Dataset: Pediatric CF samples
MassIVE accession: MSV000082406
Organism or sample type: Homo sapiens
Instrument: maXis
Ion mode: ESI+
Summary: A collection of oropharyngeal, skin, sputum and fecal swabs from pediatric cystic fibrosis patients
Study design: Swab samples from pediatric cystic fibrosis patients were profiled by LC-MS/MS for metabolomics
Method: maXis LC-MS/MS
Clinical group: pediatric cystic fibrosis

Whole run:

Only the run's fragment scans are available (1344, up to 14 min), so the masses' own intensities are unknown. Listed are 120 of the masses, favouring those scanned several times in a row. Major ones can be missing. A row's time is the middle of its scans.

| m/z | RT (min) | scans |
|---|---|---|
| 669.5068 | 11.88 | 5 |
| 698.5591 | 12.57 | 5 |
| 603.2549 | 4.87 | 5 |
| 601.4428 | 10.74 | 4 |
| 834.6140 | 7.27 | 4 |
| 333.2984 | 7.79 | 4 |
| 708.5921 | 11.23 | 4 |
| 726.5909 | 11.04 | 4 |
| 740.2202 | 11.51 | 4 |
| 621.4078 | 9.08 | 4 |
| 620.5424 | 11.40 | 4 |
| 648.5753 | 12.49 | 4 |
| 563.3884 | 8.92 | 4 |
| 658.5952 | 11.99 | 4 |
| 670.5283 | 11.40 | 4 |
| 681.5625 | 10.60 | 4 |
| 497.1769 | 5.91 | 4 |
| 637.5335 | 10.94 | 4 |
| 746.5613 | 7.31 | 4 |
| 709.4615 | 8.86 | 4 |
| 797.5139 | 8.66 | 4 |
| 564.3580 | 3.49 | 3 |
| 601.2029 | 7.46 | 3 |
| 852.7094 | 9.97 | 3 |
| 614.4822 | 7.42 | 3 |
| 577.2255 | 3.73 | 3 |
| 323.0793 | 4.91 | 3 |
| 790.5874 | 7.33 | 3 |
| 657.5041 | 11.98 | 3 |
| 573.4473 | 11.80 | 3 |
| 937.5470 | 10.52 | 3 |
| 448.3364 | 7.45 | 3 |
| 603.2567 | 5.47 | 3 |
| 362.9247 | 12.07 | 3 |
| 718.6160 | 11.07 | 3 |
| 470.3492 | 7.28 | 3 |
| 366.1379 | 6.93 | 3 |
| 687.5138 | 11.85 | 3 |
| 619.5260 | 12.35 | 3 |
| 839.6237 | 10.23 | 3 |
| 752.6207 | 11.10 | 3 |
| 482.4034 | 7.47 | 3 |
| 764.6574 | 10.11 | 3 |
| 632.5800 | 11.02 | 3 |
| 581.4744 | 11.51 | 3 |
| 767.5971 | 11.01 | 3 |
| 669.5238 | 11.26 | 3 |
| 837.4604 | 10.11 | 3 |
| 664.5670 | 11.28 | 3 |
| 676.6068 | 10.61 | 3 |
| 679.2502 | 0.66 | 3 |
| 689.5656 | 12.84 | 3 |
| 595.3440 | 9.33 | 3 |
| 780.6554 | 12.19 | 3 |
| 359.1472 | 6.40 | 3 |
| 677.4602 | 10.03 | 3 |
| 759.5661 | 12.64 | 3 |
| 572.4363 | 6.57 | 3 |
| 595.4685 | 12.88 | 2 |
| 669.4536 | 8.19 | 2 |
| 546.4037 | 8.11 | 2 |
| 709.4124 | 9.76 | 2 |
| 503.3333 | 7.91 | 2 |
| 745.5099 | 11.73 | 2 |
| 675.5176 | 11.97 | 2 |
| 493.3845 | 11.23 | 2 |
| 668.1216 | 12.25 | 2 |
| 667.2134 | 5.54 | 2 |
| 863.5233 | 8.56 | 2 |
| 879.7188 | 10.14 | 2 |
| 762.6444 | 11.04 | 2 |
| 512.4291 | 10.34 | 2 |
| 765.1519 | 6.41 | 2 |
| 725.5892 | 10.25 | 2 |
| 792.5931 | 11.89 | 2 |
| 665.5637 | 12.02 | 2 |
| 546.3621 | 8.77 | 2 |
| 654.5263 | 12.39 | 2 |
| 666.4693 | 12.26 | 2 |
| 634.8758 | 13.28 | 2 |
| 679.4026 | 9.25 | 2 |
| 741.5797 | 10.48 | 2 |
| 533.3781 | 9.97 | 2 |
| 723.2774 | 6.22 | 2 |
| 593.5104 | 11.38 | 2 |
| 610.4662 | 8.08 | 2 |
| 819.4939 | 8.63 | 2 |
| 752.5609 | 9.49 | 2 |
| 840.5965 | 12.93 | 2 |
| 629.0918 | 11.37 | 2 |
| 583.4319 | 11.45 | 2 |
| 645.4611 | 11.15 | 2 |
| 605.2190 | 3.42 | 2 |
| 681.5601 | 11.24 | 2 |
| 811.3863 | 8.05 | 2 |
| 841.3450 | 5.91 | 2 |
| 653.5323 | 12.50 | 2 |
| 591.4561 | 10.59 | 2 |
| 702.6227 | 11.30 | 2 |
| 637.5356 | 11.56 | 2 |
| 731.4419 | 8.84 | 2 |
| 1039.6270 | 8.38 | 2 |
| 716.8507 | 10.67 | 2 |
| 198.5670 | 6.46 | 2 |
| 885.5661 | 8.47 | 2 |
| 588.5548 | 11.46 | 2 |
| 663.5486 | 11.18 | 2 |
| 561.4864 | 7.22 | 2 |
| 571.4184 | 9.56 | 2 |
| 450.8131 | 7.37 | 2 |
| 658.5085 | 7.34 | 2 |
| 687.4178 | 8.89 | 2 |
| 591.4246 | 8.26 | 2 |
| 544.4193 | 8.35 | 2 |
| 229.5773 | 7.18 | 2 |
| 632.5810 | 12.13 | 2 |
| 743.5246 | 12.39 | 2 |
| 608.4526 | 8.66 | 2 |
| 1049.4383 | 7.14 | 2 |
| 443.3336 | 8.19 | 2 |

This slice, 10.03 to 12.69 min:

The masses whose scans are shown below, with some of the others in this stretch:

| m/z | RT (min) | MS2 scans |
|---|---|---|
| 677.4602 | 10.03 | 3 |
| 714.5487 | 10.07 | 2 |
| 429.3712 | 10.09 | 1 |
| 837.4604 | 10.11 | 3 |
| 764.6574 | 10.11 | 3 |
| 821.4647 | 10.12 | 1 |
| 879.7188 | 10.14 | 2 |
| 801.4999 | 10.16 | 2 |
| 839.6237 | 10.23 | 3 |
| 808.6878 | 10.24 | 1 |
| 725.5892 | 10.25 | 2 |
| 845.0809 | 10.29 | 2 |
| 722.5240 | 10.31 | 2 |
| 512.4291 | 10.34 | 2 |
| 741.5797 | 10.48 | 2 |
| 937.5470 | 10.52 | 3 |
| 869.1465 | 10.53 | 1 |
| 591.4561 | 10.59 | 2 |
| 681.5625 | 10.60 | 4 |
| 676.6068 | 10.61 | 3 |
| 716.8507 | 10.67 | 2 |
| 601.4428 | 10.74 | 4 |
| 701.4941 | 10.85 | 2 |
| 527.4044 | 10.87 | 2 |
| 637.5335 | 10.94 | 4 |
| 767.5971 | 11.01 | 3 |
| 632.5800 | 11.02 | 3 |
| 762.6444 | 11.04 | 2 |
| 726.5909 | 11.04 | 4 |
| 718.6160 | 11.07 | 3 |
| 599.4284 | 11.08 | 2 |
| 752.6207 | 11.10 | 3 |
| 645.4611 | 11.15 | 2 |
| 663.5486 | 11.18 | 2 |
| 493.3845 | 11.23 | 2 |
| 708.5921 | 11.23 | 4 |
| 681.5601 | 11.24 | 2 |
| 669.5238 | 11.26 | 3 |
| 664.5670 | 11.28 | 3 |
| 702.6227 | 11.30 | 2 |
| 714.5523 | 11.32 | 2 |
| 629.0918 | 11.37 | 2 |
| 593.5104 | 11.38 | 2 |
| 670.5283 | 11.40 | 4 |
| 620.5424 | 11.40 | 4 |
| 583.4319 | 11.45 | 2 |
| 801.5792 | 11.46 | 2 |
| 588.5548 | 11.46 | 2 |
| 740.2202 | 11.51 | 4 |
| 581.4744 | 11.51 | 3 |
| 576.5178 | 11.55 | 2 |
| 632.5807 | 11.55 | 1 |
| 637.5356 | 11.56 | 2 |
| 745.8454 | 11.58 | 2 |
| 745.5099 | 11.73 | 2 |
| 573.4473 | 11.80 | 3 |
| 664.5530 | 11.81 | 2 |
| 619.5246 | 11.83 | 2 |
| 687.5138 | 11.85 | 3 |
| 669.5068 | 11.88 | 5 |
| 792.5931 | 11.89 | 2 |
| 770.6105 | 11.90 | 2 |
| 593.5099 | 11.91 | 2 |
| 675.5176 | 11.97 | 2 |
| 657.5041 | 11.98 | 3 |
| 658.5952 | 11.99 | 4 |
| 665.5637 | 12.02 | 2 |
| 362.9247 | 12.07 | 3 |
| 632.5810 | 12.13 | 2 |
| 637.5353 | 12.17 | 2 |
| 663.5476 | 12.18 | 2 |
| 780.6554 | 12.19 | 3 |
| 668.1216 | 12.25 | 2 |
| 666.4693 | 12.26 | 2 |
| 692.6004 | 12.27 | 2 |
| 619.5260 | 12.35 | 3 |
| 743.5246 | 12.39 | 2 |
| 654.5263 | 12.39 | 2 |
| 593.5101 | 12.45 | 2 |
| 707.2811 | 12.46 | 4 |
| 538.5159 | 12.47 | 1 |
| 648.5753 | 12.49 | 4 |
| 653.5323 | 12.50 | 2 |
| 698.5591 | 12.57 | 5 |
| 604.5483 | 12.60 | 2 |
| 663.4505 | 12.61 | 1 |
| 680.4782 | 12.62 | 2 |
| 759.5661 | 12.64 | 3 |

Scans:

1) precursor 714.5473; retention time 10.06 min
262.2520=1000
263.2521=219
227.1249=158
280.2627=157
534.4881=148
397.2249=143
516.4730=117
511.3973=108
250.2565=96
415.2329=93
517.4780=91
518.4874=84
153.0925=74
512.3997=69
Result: Likely the lipid HexCer 34:2;O3 (C40H75NO9, [M+H]+). Estimated probability 0.74.
Annotated peaks:
- 534.4881: C34H64NO3+
- 517.4780: C38H61+
- 511.3973: C30H55O6+
- 415.2329: C21H35O8+
- 280.2627: C18H34NO+
- 262.2520: C18H32N+

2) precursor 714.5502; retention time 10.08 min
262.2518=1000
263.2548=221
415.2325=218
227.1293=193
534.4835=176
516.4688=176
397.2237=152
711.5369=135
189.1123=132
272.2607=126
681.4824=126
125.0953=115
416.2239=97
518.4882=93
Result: A weak lead: HexCer 34:2;O3, C40H75NO9, [M+H]+. This scan alone may not settle the call. Estimated probability 0.69.
Annotated peaks:
- 516.4688: C38H60+•
- 415.2325: C21H35O8+
- 262.2518: C18H32N+
- 227.1293: C15H17NO+•
- 189.1123: C9H17O4+
- 125.0953: C8H13O+

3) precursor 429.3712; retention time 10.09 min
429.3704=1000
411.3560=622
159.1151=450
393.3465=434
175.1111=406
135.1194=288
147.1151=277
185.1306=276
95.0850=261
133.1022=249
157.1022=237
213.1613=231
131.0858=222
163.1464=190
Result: Ion formula C29H49O2+; adduct and structure open. This scan alone may not settle the call.

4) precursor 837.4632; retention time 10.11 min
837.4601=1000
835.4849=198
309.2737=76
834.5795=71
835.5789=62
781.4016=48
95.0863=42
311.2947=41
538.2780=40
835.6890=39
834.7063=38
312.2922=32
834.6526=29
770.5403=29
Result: Mass differences fit C4H8 to 781.4016.

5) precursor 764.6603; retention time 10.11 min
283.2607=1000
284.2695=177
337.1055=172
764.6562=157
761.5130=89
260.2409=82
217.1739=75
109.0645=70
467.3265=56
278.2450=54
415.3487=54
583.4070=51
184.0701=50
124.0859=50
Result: Best ion formula, uncertain: C43H90NO9+. This scan alone may not settle the call.

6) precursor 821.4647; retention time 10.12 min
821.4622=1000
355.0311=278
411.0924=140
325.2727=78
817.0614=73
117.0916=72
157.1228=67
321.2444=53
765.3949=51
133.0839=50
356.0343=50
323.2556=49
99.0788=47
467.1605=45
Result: Best ion formula, uncertain: C42H70NaO14+. This scan alone may not settle the call.

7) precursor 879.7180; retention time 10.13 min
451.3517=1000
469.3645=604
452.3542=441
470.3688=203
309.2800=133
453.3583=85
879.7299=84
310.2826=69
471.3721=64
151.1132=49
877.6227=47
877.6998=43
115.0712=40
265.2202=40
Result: Best ion formula, uncertain: C58H96NaO4+. Estimated probability 0.88. Class: Steroids and steroid derivatives.
Annotated peaks:
- 451.3517: C29H48NaO2+

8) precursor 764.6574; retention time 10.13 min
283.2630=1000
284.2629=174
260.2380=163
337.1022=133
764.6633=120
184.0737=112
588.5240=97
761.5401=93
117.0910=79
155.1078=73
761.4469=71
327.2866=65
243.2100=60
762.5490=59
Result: Best ion formula, uncertain: C43H90NO9+. This scan alone may not settle the call. Estimated probability 0.72.
Annotated peaks:
- 764.6633: precursor
- 283.2630: C18H35O2+
- 243.2100: C18H27+
- 117.0910: C6H13O2+
Possible structures for C43H86O9 [M+NH4]+ (probability):
- CCCCCCCCCCCCCCCC(=O)OCCOCCOCCOCCOCCOCCOCCOCCCCCCCCCCCCC (0.34)
- none of these (0.66)

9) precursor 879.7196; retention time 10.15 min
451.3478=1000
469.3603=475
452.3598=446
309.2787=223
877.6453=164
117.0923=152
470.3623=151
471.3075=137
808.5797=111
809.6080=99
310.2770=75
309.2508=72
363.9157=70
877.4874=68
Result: Best ion formula, uncertain: C58H96NaO4+. This scan alone may not settle the call. Some main peaks are unassigned, so the spectrum may be mixed.

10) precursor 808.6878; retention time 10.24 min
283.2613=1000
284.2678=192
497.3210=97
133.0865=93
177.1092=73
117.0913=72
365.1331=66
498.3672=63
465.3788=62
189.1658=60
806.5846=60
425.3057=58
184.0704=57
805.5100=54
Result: [M+NH4]+ of C45H90O10; a weak lead is CCCCCCCCCCCCCCCC(=O)OCCOCCOCCOCCOCCOCCOCCOCCOCCCCCCCCCCCCC or something close to it. This scan alone may not settle the call. Estimated probability 0.64.
Annotated peaks:
- 465.3788: C25H53O7+
- 283.2613: C18H35O2+
- 117.0913: C6H13O2+

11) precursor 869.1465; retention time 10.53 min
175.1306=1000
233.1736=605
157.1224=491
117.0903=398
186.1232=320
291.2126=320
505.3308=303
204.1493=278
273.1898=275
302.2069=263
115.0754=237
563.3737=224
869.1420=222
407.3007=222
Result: Small ions: 157.1224 C9H17O2+, 115.0754 C6H11O2+.

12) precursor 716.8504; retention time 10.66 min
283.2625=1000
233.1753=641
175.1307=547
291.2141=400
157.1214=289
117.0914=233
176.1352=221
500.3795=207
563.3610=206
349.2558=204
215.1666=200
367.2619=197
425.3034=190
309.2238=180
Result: Small ions: 117.0914 C6H13O2+.

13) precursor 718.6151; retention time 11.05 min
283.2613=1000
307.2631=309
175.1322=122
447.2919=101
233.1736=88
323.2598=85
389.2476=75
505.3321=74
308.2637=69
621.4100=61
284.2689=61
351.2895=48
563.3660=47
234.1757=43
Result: Tentative formulas, best first: C41H84NO8+, score 0.35.

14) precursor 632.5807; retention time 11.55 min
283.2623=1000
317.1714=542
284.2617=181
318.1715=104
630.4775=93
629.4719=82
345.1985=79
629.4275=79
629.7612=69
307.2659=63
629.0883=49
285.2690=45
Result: Likely formula C37H74O6 ([M+NH4]+, ion C37H78NO6+). Estimated probability 0.94. Class: Fatty Acyls.
Annotated peaks:
- 283.2623: C18H35O2+
Possible structures for C37H74O6 [M+NH4]+ (probability):
- CCCCCCCCCCCCCCCC(=O)OCCOCCOCCOCCOCCCCCCCCCCCCC (0.50)
- none of these (0.50)

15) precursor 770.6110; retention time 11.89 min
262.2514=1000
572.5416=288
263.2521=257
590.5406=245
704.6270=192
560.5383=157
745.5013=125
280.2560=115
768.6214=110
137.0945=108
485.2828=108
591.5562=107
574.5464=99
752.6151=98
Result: Likely formula C44H83NO9 ([M+H]+, ion C44H84NO9+). Estimated probability 0.98. Class: Sphingolipids.
Annotated peaks:
- 590.5406: C42H70O+•
- 560.5383: C37H70NO2+
- 262.2514: C18H32N+

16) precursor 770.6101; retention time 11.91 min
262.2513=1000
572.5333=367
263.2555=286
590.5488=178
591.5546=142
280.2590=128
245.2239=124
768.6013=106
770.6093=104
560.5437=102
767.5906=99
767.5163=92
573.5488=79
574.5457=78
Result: [M+H]+ of HexCer 38:2;O3, C44H83NO9. Estimated probability 0.94.
Annotated peaks:
- 770.6093: precursor
- 590.5488: C38H72NO3+
- 262.2513: C18H32N+

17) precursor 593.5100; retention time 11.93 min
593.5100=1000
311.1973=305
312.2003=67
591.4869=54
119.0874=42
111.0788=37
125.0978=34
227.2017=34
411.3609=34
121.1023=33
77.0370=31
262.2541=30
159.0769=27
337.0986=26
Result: Best ion formula, uncertain: C35H70NaO5+. Another ion of the same compound would help confirm this.

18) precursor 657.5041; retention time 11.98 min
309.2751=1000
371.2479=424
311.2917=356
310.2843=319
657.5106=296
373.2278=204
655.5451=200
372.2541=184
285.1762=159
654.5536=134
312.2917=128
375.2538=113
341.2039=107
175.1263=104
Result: Unknown.

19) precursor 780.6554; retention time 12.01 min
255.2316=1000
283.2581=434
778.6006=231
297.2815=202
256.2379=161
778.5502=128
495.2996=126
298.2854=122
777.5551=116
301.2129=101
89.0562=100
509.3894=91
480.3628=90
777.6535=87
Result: Unassigned.

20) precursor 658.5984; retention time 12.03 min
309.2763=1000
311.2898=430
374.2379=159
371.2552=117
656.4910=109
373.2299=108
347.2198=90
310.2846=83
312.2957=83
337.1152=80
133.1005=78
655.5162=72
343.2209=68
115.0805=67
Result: Small ions: 133.1005 C10H13+.

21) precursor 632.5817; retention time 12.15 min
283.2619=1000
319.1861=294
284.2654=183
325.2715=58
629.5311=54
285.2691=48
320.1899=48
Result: [M+NH4]+ of C37H74O6; a weak lead is CCCCCCCCCCCCCCCC(=O)OCCOCCOCCOCCOCCCCCCCCCCCCC or something close to it. Estimated probability 0.51. Class: Fatty Acyls.
Annotated peaks:
- 325.2715: C20H37O3+
- 283.2619: C18H35O2+
Possible structures for C37H74O6 [M+NH4]+ (probability):
- CCCCCCCCCCCCCCCC(=O)OCCOCCOCCOCCOCCCCCCCCCCCCC (0.39)
- none of these (0.61)

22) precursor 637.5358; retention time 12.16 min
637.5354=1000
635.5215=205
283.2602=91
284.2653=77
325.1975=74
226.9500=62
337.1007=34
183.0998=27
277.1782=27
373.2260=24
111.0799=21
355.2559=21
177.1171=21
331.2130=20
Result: Appears at about the same time as scan 21, and together they fit one molecule, C37H74O6, as [M+NH4]+ there and [M+Na]+ here. From this scan alone: Best ion formula, uncertain: C39H73O6+. This scan alone may not settle the call.

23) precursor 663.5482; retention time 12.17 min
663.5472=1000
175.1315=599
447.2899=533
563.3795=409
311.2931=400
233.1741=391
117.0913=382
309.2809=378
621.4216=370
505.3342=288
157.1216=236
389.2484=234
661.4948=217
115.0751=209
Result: Small ions: 117.0913 C6H13O2+, 115.0751 C6H11O2+.

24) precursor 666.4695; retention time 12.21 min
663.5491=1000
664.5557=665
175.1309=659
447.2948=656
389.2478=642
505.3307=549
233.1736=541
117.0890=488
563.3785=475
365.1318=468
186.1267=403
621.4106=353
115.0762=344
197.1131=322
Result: Mass differences fit C2H7N to 621.4106.

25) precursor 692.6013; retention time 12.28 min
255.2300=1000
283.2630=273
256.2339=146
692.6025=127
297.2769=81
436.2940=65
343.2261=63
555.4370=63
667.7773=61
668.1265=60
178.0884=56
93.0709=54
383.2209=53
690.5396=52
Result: Tentative formulas, best first: C39H82NO8+, score 0.26.

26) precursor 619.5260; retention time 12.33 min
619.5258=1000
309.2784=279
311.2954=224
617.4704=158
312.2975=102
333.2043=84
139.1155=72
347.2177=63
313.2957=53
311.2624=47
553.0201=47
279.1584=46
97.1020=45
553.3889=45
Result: Best ion formula, uncertain: C39H71O5+.

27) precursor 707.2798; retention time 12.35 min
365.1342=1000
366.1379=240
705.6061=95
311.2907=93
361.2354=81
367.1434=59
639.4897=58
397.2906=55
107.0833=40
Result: Best ion formula, uncertain: C40H44NaO10+. Estimated probability 0.57.
Annotated peaks:
- 365.1342: C20H22NaO5+

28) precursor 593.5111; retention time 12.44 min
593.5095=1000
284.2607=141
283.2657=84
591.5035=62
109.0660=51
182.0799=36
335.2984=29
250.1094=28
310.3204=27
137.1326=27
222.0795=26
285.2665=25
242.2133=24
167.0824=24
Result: Best ion formula, uncertain: C35H70NaO5+. Another ion of the same compound would help confirm this.

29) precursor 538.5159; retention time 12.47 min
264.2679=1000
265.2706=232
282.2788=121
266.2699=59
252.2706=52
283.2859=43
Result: Cer 18:1;O2/16:0, C34H67NO3, [M+H]+; ceramide by its class-specific fragments.
Annotated peaks:
- 282.2788: C18H36NO+
- 264.2679: C18H34N+

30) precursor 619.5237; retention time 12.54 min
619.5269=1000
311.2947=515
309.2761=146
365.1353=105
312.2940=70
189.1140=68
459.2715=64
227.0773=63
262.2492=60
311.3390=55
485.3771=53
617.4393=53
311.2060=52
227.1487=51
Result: Best ion formula, uncertain: C37H72NaO5+. Another ion of the same compound would help confirm this. Estimated probability 0.69.
Annotated peaks:
- 619.5269: precursor
- 311.2947: C20H39O2+
- 309.2761: C18H38NaO2+

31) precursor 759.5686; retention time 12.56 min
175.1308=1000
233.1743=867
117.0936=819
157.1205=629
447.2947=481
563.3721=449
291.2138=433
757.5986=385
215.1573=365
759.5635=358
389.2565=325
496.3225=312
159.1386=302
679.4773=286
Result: Best ion formula, uncertain: C42H81NO8P+. What was isolated is the M+1 isotope of that ion.

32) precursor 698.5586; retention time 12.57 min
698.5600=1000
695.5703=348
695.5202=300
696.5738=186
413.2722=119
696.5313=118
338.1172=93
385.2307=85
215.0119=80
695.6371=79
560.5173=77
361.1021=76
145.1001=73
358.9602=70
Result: Small ions: 145.1001 C11H13+.

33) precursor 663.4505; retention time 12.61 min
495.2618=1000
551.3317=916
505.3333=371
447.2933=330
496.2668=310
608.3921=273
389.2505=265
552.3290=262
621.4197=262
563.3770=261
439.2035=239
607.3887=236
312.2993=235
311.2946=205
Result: Likely Tris(2,4-di-tert-butylphenyl)phosphate, CC(C)(C)c1ccc(OP(=O)(Oc2ccc(C(C)(C)C)cc2C(C)(C)C)Oc2ccc(C(C)(C)C)cc2C(C)(C)C)c(C(C)(C)C)c1 or a close isomer (C42H63O4P, [M+H]+).

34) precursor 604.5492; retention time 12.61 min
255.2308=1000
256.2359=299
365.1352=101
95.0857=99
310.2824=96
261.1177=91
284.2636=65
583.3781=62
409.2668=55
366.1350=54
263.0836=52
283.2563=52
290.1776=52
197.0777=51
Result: Tentative formulas, best first: C35H74NO6+, score 0.27. Small ions: 95.0857 C7H11+.

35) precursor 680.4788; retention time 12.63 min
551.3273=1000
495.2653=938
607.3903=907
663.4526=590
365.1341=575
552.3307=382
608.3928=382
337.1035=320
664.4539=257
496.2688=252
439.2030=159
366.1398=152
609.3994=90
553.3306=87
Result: Appears at about the same time as scan 33, and together they fit one molecule, C42H63O4P, as [M+H]+ there and [M+NH4]+ here. [M+NH4]+ of C42H63O4P, probably Tris(2,4-di-tert-butylphenyl)phosphate, CC(C)(C)c1ccc(OP(=O)(Oc2ccc(C(C)(C)C)cc2C(C)(C)C)Oc2ccc(C(C)(C)C)cc2C(C)(C)C)c(C(C)(C)C)c1. Estimated probability 0.79.
Annotated peaks:
- 663.4526: C42H64O4P+ loss of NH3
- 607.3903: C38H56O4P+ loss of C4H11N
- 551.3273: C34H48O4P+
- 495.2653: C30H40O4P+
- 439.2030: C26H32O4P+
Possible structures for C42H63O4P [M+NH4]+ (probability):
- Tris(2,4-di-tert-butylphenyl)phosphate, CC(C)(C)c1ccc(OP(=O)(Oc2ccc(C(C)(C)C)cc2C(C)(C)C)Oc2ccc(C(C)(C)C)cc2C(C)(C)C)c(C(C)(C)C)c1 (0.79)
- none of these (0.21)

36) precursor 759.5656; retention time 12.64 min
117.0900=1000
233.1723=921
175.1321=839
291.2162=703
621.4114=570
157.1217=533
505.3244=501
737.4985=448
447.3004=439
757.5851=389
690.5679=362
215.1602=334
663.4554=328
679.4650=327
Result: Best ion formula, uncertain: C42H81NO8P+. What was isolated is the M+1 isotope of that ion.

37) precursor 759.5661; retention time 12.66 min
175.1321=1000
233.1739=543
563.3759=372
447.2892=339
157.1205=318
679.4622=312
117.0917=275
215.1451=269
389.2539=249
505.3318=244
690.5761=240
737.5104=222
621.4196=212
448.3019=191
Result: Best ion formula, uncertain: C42H81NO8P+. What was isolated is the M+1 isotope of that ion.

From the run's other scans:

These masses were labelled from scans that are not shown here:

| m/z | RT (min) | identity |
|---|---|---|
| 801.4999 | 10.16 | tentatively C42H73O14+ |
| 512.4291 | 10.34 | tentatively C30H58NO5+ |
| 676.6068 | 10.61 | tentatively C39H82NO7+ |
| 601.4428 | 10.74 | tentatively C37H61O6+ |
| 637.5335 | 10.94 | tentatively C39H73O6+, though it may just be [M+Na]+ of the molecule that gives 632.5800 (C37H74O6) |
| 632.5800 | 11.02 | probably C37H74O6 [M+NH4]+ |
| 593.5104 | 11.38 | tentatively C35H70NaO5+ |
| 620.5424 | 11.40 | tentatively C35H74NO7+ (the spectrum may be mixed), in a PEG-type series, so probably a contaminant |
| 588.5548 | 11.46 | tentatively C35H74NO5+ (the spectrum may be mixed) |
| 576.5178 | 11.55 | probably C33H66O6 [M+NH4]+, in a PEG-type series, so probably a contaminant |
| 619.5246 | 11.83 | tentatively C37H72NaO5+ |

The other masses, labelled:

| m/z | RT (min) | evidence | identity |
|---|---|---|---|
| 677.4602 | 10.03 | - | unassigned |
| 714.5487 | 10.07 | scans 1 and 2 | likely HexCer 34:2;O3, C40H75NO9 [M+H]+ |
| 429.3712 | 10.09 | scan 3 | probably C29H49O2+ |
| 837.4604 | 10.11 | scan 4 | unassigned |
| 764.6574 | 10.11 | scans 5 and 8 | tentatively C43H90NO9+ |
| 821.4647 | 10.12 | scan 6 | tentatively C42H70NaO14+ |
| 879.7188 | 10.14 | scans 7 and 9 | tentatively C58H96NaO4+ |
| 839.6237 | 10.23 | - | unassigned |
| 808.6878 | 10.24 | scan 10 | tentatively CCCCCCCCCCCCCCCC(=O)OCCOCCOCCOCCOCCOCCOCCOCCOCCCCCCCCCCCCC or an isomer, C45H90O10 [M+NH4]+, usually a lab contaminant |
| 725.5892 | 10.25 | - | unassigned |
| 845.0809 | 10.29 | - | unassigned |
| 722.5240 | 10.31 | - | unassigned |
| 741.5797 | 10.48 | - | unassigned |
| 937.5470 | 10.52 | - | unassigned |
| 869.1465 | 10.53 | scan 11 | unassigned |
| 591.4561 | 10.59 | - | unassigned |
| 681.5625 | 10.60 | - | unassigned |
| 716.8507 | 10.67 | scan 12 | unassigned |
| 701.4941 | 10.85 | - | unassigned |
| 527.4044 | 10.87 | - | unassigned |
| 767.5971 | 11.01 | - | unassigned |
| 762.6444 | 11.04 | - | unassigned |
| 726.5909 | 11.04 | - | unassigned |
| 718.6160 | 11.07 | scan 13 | unassigned |
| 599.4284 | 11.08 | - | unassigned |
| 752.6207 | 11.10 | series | likely an ethoxylated polymer, in a series with steps of C2H4O |
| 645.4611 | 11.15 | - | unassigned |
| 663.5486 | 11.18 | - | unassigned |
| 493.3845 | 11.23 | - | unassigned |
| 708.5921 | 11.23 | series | likely an ethoxylated polymer, in a series with steps of C2H4O |
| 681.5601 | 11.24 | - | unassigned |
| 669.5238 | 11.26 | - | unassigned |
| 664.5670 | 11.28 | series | likely an ethoxylated polymer, in a series with steps of C2H4O |
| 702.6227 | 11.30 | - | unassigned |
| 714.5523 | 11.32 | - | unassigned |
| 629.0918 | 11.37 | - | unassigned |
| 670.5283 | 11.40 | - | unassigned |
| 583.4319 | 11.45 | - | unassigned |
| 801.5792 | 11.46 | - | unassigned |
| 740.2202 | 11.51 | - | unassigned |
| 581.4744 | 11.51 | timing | probably [M+Na]+ of the molecule that gives 576.5178 (C33H66O6), in a PEG-type series, so probably a contaminant |
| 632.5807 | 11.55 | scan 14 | probably C37H74O6 [M+NH4]+ |
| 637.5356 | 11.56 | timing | probably [M+Na]+ of the molecule that gives 632.5807 (C37H74O6) |
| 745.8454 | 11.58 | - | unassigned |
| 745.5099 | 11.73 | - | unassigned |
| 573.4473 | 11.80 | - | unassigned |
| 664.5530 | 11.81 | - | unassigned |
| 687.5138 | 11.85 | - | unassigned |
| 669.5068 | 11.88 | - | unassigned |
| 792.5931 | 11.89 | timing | probably [M+Na]+ of the molecule that gives 770.6105 (HexCer 38:2;O3) |
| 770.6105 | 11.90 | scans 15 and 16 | HexCer 38:2;O3, C44H83NO9 [M+H]+ |
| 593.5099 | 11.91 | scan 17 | tentatively C35H70NaO5+ |
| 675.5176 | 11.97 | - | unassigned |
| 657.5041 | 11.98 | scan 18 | unassigned |
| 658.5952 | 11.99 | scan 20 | unassigned |
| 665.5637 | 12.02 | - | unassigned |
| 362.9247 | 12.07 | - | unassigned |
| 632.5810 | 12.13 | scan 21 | tentatively CCCCCCCCCCCCCCCC(=O)OCCOCCOCCOCCOCCCCCCCCCCCCC or an isomer, C37H74O6 [M+NH4]+, usually a lab contaminant |
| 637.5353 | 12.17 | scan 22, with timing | tentatively C39H73O6+, though it may just be [M+Na]+ of the molecule that gives 632.5810 (C37H74O6), usually a lab contaminant |
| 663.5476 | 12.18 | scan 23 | unassigned |
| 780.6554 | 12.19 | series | likely an ethoxylated polymer, in a series with steps of C2H4O |
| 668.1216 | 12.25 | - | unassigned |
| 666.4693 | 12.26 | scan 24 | unassigned |
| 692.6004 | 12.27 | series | likely an ethoxylated polymer, in a series with steps of C2H4O |
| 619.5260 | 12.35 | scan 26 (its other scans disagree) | tentatively C39H71O5+ |
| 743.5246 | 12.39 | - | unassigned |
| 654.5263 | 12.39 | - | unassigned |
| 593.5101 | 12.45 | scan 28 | tentatively C35H70NaO5+ |
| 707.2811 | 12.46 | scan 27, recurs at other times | tentatively C40H44NaO10+ (perhaps background, or a peak's tail) |
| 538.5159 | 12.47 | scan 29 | Cer 18:1;O2/16:0, C34H67NO3 [M+H]+ |
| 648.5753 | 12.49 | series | likely an ethoxylated polymer, in a series with steps of C2H4O |
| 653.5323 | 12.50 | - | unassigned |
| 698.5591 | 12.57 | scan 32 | unassigned |
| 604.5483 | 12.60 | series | likely an ethoxylated polymer, in a series with steps of C2H4O |
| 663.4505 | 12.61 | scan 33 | likely Tris(2,4-di-tert-butylphenyl)phosphate or an isomer, C42H63O4P [M+H]+, usually a lab contaminant |
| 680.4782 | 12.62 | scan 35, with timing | probably [M+NH4]+ of the molecule that gives 663.4505 (likely Tris(2,4-di-tert-butylphenyl)phosphate or an isomer), usually a lab contaminant |
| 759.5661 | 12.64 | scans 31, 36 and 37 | perhaps an isotope peak of C42H81NO8P+ |

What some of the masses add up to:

- At 11.55 min, 2 masses probably come from one molecule, C33H66O6, in a PEG-type series, so probably a contaminant: 576.5178 [M+NH4]+ and 581.4744 [M+Na]+.
- At 11.55 min, 2 masses probably come from one molecule, C37H74O6: 632.5807 [M+NH4]+ and 637.5356 [M+Na]+.
- At 11.90 min, 2 masses probably come from one molecule, HexCer 38:2;O3 (C44H83NO9): 770.6105 [M+H]+ and 792.5931 [M+Na]+.
- At 12.61 min, 2 masses probably come from one molecule, likely Tris(2,4-di-tert-butylphenyl)phosphate or an isomer (C42H63O4P), usually a lab contaminant: 663.4505 [M+H]+ and 680.4782 [M+NH4]+.